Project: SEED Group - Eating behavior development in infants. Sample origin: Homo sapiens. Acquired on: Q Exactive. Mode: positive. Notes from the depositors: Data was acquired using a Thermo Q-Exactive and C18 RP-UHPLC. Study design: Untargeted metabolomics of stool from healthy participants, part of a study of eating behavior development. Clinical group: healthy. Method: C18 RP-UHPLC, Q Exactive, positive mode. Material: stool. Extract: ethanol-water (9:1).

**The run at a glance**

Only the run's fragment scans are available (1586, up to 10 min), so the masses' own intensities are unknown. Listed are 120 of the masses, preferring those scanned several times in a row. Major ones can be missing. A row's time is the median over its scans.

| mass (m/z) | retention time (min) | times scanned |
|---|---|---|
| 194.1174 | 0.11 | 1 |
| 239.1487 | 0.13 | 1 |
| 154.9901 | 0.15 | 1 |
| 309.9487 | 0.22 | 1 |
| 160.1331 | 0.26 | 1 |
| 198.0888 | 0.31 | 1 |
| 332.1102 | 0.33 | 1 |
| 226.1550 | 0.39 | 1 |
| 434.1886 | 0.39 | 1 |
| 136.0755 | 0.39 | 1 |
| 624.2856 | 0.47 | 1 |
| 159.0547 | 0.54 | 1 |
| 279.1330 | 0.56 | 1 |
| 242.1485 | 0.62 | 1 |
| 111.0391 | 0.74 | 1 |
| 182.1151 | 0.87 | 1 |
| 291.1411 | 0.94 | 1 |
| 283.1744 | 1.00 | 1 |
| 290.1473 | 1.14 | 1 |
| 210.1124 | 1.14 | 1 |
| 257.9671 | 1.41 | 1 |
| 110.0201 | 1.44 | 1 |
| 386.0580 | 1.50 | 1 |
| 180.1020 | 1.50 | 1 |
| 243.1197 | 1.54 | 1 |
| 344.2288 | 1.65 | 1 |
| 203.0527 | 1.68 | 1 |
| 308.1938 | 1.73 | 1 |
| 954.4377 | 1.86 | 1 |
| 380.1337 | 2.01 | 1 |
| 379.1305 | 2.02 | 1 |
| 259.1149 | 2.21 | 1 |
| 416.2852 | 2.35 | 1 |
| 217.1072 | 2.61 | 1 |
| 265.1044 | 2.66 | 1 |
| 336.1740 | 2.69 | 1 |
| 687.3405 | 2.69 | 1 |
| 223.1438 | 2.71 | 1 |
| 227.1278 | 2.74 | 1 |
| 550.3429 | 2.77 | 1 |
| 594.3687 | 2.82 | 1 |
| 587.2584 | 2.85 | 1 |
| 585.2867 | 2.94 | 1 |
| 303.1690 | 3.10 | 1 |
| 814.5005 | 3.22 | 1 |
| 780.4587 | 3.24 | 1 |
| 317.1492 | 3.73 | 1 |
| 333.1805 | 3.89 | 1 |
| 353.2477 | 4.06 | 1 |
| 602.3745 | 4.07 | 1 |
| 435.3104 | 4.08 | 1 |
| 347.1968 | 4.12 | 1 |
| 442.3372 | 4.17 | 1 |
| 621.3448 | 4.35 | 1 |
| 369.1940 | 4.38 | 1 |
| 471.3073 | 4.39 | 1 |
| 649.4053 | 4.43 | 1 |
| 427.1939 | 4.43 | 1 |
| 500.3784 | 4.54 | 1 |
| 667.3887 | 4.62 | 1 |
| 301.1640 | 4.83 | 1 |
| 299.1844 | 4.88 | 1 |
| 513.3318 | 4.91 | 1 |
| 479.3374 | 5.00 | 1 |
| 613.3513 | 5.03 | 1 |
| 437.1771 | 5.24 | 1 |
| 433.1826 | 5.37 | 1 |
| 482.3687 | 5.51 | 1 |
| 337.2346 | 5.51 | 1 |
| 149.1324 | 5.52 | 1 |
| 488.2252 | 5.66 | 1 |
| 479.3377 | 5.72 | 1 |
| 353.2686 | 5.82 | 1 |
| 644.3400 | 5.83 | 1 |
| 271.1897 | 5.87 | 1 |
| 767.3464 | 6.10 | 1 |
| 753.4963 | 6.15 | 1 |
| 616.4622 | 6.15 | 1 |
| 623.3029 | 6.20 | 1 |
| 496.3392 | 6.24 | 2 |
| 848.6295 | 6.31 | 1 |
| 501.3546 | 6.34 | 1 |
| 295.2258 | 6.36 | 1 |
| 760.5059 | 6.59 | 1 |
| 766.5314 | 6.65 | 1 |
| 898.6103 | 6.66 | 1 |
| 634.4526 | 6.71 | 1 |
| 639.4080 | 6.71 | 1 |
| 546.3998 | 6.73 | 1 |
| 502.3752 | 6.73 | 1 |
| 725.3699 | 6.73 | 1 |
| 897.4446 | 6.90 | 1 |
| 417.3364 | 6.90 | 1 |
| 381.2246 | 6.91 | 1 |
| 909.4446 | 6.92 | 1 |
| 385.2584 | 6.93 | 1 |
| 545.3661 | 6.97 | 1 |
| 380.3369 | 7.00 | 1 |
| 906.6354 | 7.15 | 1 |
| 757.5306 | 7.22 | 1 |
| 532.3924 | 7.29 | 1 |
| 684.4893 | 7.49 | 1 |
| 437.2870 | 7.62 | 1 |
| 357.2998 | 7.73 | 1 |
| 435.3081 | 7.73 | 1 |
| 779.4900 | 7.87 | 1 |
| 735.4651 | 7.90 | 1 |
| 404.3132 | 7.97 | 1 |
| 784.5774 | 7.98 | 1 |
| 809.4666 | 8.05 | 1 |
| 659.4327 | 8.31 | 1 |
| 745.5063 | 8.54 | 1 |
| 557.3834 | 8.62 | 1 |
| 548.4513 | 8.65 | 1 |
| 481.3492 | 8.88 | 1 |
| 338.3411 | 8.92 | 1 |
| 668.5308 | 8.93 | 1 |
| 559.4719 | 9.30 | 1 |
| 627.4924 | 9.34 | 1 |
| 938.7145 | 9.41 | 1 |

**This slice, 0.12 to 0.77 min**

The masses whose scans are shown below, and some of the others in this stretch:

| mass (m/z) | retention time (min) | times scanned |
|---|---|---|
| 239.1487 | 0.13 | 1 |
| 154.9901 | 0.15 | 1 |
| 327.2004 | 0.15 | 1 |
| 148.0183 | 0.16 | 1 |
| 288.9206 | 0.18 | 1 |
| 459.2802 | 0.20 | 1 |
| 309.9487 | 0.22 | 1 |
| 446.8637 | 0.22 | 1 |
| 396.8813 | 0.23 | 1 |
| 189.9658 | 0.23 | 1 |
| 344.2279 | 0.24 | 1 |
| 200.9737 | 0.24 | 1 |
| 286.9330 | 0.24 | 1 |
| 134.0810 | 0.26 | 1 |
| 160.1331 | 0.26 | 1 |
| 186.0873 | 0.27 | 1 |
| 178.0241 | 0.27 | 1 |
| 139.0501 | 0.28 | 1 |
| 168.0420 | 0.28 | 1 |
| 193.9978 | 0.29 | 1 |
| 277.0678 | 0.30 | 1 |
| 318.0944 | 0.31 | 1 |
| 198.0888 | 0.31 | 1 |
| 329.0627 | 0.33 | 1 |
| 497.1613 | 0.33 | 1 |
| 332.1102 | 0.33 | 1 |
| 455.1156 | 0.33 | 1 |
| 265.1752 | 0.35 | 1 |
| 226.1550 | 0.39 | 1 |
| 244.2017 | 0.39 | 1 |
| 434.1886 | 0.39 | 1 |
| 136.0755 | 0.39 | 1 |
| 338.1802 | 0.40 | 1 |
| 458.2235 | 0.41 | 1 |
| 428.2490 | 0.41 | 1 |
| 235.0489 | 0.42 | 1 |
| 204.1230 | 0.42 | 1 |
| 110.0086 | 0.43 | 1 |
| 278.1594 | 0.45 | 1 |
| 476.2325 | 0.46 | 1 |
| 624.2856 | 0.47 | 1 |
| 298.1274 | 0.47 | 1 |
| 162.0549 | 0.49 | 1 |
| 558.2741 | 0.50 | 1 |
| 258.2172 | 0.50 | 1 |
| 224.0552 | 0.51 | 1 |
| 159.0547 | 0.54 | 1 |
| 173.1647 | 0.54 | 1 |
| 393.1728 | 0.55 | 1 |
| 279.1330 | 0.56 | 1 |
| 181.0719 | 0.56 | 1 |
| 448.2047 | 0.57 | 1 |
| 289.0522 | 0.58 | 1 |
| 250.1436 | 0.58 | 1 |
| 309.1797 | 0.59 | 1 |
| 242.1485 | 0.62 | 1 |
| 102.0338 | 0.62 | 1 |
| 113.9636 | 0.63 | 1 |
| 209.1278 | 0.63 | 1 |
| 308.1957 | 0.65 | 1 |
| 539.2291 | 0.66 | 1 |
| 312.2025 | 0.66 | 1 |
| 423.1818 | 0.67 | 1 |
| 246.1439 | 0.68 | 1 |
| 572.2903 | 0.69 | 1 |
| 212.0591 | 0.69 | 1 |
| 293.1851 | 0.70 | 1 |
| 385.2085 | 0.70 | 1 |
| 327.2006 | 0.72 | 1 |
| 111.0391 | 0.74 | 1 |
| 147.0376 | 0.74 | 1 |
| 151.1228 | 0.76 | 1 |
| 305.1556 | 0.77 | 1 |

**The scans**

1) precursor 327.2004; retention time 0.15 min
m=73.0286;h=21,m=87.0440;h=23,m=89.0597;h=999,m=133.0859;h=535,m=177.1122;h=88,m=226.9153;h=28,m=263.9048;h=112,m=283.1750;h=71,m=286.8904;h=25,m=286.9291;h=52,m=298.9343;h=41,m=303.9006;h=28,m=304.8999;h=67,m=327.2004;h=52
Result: Best structure, with high confidence: heptaethylene glycol, OCCOCCOCCOCCOCCOCCOCCO (C14H30O8, [M+H]+). Class: Organooxygen compounds.
Peaks: 89.0597 = C4H9O2+ | 177.1122 = C8H17O4+ | 283.1750 = C12H27O7+ loss of C2H4O | 327.2004 = C14H31O8+ (precursor)
Possible structures for C14H30O8 [M+H]+ (probability): 97% heptaethylene glycol, OCCOCCOCCOCCOCCOCCOCCO | 3% something else

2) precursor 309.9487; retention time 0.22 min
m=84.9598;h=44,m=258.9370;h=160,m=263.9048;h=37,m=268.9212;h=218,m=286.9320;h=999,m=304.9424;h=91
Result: Likely inorganic or metal-containing ion.

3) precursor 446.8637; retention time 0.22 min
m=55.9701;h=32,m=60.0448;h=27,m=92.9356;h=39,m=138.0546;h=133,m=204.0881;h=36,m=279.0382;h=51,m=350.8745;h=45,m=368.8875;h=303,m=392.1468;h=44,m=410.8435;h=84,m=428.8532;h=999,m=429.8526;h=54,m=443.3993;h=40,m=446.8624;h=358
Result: Likely inorganic or metal-containing ion.

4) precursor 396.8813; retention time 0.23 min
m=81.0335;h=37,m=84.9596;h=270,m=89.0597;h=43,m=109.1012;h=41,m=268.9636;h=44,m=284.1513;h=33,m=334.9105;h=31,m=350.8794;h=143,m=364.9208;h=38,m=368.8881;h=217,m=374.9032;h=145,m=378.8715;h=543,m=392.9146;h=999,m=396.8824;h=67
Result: Likely inorganic or metal-containing ion.

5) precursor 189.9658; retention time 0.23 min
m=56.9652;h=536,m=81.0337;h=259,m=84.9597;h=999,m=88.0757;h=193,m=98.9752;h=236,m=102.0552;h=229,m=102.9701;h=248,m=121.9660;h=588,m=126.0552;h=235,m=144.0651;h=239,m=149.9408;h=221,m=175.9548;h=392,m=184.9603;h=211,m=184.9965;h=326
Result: Likely inorganic or metal-containing ion. A better scan would help confirm this.

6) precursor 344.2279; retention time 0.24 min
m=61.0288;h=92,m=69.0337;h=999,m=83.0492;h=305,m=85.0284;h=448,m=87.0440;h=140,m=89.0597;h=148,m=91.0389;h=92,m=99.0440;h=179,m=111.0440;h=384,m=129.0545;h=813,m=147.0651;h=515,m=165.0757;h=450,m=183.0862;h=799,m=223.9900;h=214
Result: Comes out with scan 1, and together they fit one molecule, C14H30O8, as [M+H]+ there and [M+NH4]+ here. Best structure, with high confidence: heptaethylene glycol, OCCOCCOCCOCCOCCOCCOCCO (C14H30O8, [M+NH4]+). A better scan would help confirm this.
Peaks: 61.0288 = C2H5O2+ | 69.0337 = C4H5O+ | 83.0492 = C5H7O+ | 85.0284 = C4H5O2+ | 87.0440 = C4H7O2+ | 89.0597 = C4H9O2+ | 91.0389 = C3H7O3+ | 99.0440 = C5H7O2+ | 111.0440 = C6H7O2+ | 129.0545 = C6H9O3+ | 147.0651 = C6H11O4+ | 165.0757 = C6H13O5+ | 183.0862 = C6H15O6+
Possible structures for C14H30O8 [M+NH4]+ (probability): 93% heptaethylene glycol, OCCOCCOCCOCCOCCOCCOCCO | 7% something else

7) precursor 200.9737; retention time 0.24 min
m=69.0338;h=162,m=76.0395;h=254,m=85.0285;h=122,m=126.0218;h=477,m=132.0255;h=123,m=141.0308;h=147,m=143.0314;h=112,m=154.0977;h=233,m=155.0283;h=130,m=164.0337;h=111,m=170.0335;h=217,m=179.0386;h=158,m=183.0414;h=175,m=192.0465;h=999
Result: Unknown.

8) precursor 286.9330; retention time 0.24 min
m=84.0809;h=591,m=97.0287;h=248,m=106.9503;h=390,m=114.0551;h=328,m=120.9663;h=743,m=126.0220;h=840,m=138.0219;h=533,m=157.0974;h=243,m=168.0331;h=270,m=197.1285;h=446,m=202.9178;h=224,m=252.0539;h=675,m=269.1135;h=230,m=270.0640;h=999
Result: Small ions: 84.0809 C5H10N+.

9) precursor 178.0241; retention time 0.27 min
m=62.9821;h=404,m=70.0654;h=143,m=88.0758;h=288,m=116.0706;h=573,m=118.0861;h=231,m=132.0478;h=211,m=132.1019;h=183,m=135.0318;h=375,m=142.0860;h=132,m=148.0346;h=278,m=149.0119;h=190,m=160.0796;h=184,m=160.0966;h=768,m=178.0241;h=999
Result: No confident match or formula.

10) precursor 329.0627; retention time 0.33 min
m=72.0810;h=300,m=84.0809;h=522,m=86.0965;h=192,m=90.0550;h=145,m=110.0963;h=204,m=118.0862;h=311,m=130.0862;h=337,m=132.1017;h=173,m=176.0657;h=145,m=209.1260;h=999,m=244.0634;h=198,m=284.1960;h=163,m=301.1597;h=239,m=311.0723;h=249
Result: Small ions: 132.1017 C6H14NO2+, 130.0862 C6H12NO2+, 118.0862 C5H12NO2+, 110.0963 C7H12N+, 90.0550 C3H8NO2+, 86.0965 C5H12N+, 84.0809 C5H10N+, 72.0810 C4H10N+.

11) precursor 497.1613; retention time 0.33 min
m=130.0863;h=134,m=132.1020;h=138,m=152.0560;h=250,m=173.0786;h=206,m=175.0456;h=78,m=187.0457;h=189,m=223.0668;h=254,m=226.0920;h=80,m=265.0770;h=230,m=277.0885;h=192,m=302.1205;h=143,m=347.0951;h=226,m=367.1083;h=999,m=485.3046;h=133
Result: Small ions: 132.1020 C6H14NO2+, 130.0863 C6H12NO2+.

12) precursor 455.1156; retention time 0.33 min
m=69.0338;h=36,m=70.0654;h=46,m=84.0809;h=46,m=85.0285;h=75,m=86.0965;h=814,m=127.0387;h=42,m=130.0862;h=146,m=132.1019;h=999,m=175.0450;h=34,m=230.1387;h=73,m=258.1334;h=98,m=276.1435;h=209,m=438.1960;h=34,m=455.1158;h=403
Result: Small ions: 132.1019 C6H14NO2+, 130.0862 C6H12NO2+, 86.0965 C5H12N+, 85.0285 C4H5O2+. Ranked ion formulas (unconfirmed): C14H24N4O11P+, score 0.13.

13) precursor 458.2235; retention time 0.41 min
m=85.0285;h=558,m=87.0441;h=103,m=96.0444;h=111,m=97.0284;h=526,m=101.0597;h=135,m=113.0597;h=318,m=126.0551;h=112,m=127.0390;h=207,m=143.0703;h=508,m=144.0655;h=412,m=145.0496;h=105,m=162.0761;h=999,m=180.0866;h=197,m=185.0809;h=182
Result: Tentative composition C18H36NO12+.
Peaks: 85.0285 = C4H5O2+ | 87.0441 = C4H7O2+ | 96.0444 = C5H6NO+ | 97.0284 = C5H5O2+ | 101.0597 = C5H9O2+ | 113.0597 = C6H9O2+ | 126.0551 = C6H8NO2+ | 127.0390 = C6H7O3+ | 143.0703 = C7H11O3+ | 144.0655 = C6H10NO3+ | 145.0496 = C6H9O4+ | 162.0761 = C6H12NO4+ | 180.0866 = C6H14NO5+ | 185.0809 = C9H13O4+

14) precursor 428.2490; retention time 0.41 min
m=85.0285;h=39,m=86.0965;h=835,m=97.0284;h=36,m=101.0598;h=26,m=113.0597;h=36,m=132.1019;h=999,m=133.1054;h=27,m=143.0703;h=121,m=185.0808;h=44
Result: Ranked ion formulas (unconfirmed): C18H38NO10+, score 0.86. Under C18H38NO10+: fragment formulas: 185.0808 C9H13O4+, 143.0703 C7H11O3+.

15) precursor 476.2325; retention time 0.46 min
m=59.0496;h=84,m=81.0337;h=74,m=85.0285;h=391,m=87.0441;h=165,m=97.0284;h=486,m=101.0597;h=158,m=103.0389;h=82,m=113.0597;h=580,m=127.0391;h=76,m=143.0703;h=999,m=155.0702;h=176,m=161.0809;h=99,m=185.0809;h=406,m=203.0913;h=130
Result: C18H38NO13+; most likely C18H34O13 as [M+NH4]+. No structure assigned.
Peaks: 59.0496 = C3H7O+ | 81.0337 = C5H5O+ | 85.0285 = C4H5O2+ | 87.0441 = C4H7O2+ | 97.0284 = C5H5O2+ | 101.0597 = C5H9O2+ | 103.0389 = C4H7O3+ | 113.0597 = C6H9O2+ | 127.0391 = C6H7O3+ | 143.0703 = C7H11O3+ | 155.0702 = C8H11O3+ | 161.0809 = C7H13O4+ | 185.0809 = C9H13O4+ | 203.0913 = C9H15O5+

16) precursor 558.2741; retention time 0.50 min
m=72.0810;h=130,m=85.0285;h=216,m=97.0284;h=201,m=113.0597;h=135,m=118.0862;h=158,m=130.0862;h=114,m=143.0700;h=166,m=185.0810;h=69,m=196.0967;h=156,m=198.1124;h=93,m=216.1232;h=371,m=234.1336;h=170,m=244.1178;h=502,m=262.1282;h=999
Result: C23H44NO14+; most likely C23H43NO14 as [M+H]+. No structure assigned.
Peaks: 72.0810 = C4H10N+ | 85.0285 = C4H5O2+ | 97.0284 = C5H5O2+ | 113.0597 = C6H9O2+ | 118.0862 = C5H12NO2+ | 130.0862 = C6H12NO2+ | 143.0700 = C7H11O3+ | 185.0810 = C9H13O4+ | 196.0967 = C10H14NO3+ | 198.1124 = C10H16NO3+ | 216.1232 = C10H18NO4+ | 234.1336 = C10H20NO5+ | 244.1178 = C11H18NO5+ | 262.1282 = C11H20NO6+

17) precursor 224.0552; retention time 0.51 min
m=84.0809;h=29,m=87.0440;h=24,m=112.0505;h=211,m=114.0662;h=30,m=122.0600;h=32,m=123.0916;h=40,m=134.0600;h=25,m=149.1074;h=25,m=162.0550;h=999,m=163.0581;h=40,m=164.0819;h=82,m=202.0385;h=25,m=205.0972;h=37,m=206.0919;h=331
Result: C10H10NO5+; most likely C10H9NO5 as [M+H]+. No structure assigned. A better scan would help confirm this.
Peaks: 162.0550 = C9H8NO2+ loss of CH2O3
Possible structures for C10H9NO5 [M+H]+ (probability): 36% 2,3-dihydro-3,5-dihydroxy-2-oxo-3-indoleacetic acid, O=C(O)CC1(O)C(=O)Nc2ccc(O)cc21 | 4% CC1(OC(=O)O)CC2=CC(=O)C(=O)C=C2N1 | 3% 4,6-dihydroxy-2-oxo-1,3-dihydroquinoline-4-carboxylic acid, O=C1CC(O)(C(=O)O)c2cc(O)ccc2N1 | 57% something else

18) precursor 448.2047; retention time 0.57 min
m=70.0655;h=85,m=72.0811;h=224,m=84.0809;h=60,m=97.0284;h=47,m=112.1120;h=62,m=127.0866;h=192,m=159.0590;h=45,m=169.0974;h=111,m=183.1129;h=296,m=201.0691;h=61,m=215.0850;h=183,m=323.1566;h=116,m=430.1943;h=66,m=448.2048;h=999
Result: Neutral losses: H2O to 430.1943. Ranked ion formulas (unconfirmed): C26H30N3O2S+, score 0.59; C20H31N3NaO7+, score 0.21; C23H28F2N3O4+, score 0.12. The first would be C26H29N3O2S as [M+H]+. Under C26H30N3O2S+: peaks explained: 430.1943 C26H28N3OS+, 323.1566 C20H23N2S+, 183.1129 C9H15N2O2+, 169.0974 C8H13N2O2+, 159.0590 C6H11N2OS+, 127.0866 C6H11N2O+, 112.1120 C7H14N+, 97.0284 C5H5O2+, 84.0809 C5H10N+, 72.0811 C4H10N+, 70.0655 C4H8N+.

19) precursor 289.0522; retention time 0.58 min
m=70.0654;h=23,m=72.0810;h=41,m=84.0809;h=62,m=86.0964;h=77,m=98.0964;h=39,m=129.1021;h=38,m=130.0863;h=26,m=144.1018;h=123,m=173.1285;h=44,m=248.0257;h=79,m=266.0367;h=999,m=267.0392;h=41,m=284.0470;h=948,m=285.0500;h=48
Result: Small ions: 86.0964 C5H12N+, 84.0809 C5H10N+.

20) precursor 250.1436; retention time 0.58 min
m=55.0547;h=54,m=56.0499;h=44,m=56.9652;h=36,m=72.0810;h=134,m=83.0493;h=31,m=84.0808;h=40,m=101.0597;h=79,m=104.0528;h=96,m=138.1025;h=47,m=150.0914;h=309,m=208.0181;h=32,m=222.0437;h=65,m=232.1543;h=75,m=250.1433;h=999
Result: Tentative composition C14H20NO3+.
Peaks: 55.0547 = C4H7+ | 56.0499 = C3H6N+ | 72.0810 = C4H10N+ | 83.0493 = C5H7O+ | 84.0808 = C5H10N+ | 101.0597 = C5H9O2+ | 150.0914 = C9H12NO+ | 250.1433 = C14H20NO3+ (precursor)

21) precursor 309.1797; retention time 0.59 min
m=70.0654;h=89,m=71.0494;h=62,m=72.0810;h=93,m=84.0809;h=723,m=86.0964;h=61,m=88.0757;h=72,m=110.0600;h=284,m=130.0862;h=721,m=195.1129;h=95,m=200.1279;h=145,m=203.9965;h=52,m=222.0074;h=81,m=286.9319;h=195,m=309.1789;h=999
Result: Small ions: 130.0862 C6H12NO2+, 110.0600 C6H8NO+, 88.0757 C4H10NO+, 86.0964 C5H12N+, 84.0809 C5H10N+, 72.0810 C4H10N+, 71.0494 C4H7O+, 70.0654 C4H8N+. Ranked ion formulas (unconfirmed): C16H25N2O4+, score 0.14.

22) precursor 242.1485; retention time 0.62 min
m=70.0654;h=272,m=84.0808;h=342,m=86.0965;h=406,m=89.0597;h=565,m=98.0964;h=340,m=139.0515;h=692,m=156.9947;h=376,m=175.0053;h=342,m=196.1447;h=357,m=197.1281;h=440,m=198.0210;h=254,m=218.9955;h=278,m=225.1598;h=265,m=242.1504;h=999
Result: Neutral losses: CH3NO to 197.1281. Small ions: 98.0964 C6H12N+, 89.0597 C4H9O2+, 86.0965 C5H12N+, 84.0808 C5H10N+, 70.0654 C4H8N+.

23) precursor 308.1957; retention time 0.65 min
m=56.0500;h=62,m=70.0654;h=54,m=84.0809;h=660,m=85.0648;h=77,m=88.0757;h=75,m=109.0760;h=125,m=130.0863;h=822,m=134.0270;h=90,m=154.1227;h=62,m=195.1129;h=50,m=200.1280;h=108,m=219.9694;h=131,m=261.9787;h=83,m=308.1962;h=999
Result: Tentative composition C16H26N3O3+. Class: Carboxylic acids and derivatives.
Peaks: 56.0500 = C3H6N+ | 70.0654 = C4H8N+ | 84.0809 = C5H10N+ | 85.0648 = C5H9O+ | 88.0757 = C4H10NO+ | 109.0760 = C6H9N2+ | 130.0863 = C6H12NO2+ | 154.1227 = C9H16NO+ | 195.1129 = C10H15N2O2+ | 200.1280 = C10H18NO3+ | 308.1962 = C16H26N3O3+ (precursor)

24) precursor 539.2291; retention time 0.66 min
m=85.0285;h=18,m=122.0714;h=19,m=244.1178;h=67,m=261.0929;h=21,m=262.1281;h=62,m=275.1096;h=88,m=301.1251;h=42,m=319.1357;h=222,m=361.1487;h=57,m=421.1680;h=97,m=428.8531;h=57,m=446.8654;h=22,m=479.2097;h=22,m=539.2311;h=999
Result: Small ions: 122.0714 C6H8N3+, 85.0285 C4H5O2+.

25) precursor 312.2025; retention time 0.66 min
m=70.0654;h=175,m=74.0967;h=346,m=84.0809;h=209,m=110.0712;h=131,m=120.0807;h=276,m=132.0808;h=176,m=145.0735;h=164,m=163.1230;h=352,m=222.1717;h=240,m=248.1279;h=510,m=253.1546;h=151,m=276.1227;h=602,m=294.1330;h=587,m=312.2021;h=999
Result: Small ions: 163.1230 C10H15N2+, 110.0712 C5H8N3+, 84.0809 C5H10N+, 74.0967 C4H12N+, 70.0654 C4H8N+.

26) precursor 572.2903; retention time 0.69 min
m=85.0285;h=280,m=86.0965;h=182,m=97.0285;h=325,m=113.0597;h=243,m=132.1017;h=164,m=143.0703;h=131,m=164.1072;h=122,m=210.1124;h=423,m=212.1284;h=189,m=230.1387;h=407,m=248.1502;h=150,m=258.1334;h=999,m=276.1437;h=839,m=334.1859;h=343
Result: C24H46NO14+; most likely C24H45NO14 as [M+H]+. No structure assigned.
Peaks: 85.0285 = C4H5O2+ | 86.0965 = C5H12N+ | 97.0285 = C5H5O2+ | 113.0597 = C6H9O2+ | 132.1017 = C6H14NO2+ | 143.0703 = C7H11O3+ | 164.1072 = C10H14NO+ | 210.1124 = C11H16NO3+ | 212.1284 = C11H18NO3+ | 230.1387 = C11H20NO4+ | 248.1502 = C11H22NO5+ | 258.1334 = C12H20NO5+ | 276.1437 = C12H22NO6+ | 334.1859 = C15H28NO7+

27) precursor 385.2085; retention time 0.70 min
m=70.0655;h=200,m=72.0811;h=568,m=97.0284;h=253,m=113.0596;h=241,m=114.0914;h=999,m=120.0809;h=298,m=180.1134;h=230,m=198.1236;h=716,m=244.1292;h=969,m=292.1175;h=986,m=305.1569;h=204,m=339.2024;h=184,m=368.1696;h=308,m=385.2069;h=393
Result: Neutral losses: CH2O2 to 339.2024. Small ions: 120.0809 C8H10N+, 114.0914 C6H12NO+, 113.0596 C6H9O2+, 97.0284 C5H5O2+, 72.0811 C4H10N+, 70.0655 C4H8N+. Ranked ion formulas (unconfirmed): C17H29N4O6+, score 0.29.

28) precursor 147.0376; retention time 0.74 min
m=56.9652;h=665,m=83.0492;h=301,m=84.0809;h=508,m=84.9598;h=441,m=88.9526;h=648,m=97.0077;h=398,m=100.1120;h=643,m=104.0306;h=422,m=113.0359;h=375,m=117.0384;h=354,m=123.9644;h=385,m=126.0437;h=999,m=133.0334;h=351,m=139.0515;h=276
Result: No annotation.

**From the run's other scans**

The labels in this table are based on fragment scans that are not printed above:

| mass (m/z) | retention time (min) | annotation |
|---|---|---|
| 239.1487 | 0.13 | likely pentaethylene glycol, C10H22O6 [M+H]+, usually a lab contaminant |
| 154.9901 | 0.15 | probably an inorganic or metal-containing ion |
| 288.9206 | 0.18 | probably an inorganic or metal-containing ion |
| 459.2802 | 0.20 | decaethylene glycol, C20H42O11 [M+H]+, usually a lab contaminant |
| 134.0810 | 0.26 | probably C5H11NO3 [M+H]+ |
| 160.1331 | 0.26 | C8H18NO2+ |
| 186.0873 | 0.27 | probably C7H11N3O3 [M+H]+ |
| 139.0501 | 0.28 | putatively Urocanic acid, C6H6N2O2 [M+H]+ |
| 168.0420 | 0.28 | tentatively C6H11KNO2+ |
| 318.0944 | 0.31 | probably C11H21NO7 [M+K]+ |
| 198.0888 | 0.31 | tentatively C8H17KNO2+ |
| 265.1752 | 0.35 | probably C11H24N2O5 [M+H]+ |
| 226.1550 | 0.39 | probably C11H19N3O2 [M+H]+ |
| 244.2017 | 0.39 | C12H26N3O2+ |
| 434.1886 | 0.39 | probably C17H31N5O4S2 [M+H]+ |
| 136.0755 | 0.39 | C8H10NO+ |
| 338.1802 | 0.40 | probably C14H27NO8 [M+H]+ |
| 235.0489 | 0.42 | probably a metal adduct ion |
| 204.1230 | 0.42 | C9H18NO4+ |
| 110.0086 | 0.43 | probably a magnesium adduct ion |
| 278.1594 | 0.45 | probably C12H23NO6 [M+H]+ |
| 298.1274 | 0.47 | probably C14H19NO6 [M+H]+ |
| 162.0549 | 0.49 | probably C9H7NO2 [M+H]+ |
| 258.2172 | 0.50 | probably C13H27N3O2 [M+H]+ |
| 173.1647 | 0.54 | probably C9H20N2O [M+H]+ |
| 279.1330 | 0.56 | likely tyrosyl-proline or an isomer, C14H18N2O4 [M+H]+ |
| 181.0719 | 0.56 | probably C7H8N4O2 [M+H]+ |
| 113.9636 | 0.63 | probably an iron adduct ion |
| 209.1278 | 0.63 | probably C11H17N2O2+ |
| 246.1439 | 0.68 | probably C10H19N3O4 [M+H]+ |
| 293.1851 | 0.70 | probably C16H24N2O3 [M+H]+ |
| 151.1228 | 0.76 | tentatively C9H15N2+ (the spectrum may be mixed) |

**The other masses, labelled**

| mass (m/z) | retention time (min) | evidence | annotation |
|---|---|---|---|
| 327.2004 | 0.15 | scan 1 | heptaethylene glycol, C14H30O8 [M+H]+, usually a lab contaminant |
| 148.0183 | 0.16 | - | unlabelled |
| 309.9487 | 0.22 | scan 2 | probably an inorganic or metal-containing ion |
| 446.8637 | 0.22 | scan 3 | probably an inorganic or metal-containing ion |
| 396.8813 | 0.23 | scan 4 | probably an inorganic or metal-containing ion |
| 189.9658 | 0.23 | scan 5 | probably an inorganic or metal-containing ion |
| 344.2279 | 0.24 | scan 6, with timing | probably [M+NH4]+ of the molecule that gives 327.2004 (heptaethylene glycol), usually a lab contaminant |
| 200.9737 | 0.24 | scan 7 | unlabelled |
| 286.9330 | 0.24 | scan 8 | unlabelled |
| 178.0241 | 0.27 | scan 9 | unlabelled |
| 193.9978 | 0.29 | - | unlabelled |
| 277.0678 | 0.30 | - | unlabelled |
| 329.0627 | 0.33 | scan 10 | unlabelled |
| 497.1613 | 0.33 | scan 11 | unlabelled |
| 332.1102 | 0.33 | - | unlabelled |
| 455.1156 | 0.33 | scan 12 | unlabelled |
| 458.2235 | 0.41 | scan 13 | tentatively C18H36NO12+ |
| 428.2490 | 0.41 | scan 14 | unlabelled |
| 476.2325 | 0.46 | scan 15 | probably C18H34O13 [M+NH4]+ |
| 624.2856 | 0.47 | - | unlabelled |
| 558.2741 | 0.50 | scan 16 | probably C23H43NO14 [M+H]+ |
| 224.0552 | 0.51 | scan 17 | probably C10H9NO5 [M+H]+ |
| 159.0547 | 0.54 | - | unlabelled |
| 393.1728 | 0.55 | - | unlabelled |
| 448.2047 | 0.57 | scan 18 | unlabelled |
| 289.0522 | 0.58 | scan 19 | unlabelled |
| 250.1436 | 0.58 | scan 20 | tentatively C14H20NO3+ |
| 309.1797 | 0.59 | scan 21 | unlabelled |
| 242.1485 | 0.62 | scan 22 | unlabelled |
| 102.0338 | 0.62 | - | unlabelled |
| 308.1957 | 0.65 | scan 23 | tentatively C16H26N3O3+ |
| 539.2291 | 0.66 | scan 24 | unlabelled |
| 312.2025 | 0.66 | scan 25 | unlabelled |
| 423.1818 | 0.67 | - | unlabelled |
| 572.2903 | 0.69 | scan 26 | probably C24H45NO14 [M+H]+ |
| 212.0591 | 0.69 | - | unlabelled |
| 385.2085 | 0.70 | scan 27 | unlabelled |
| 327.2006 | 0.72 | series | likely a PEG-type polymer or detergent, in a series with steps of C2H4O |
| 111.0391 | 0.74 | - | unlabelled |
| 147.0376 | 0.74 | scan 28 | unlabelled |
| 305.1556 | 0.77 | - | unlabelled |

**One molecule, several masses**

- At 0.15 min, 2 masses probably come from one molecule, heptaethylene glycol (C14H30O8), usually a lab contaminant: 327.2004 [M+H]+ and 344.2279 [M+NH4]+.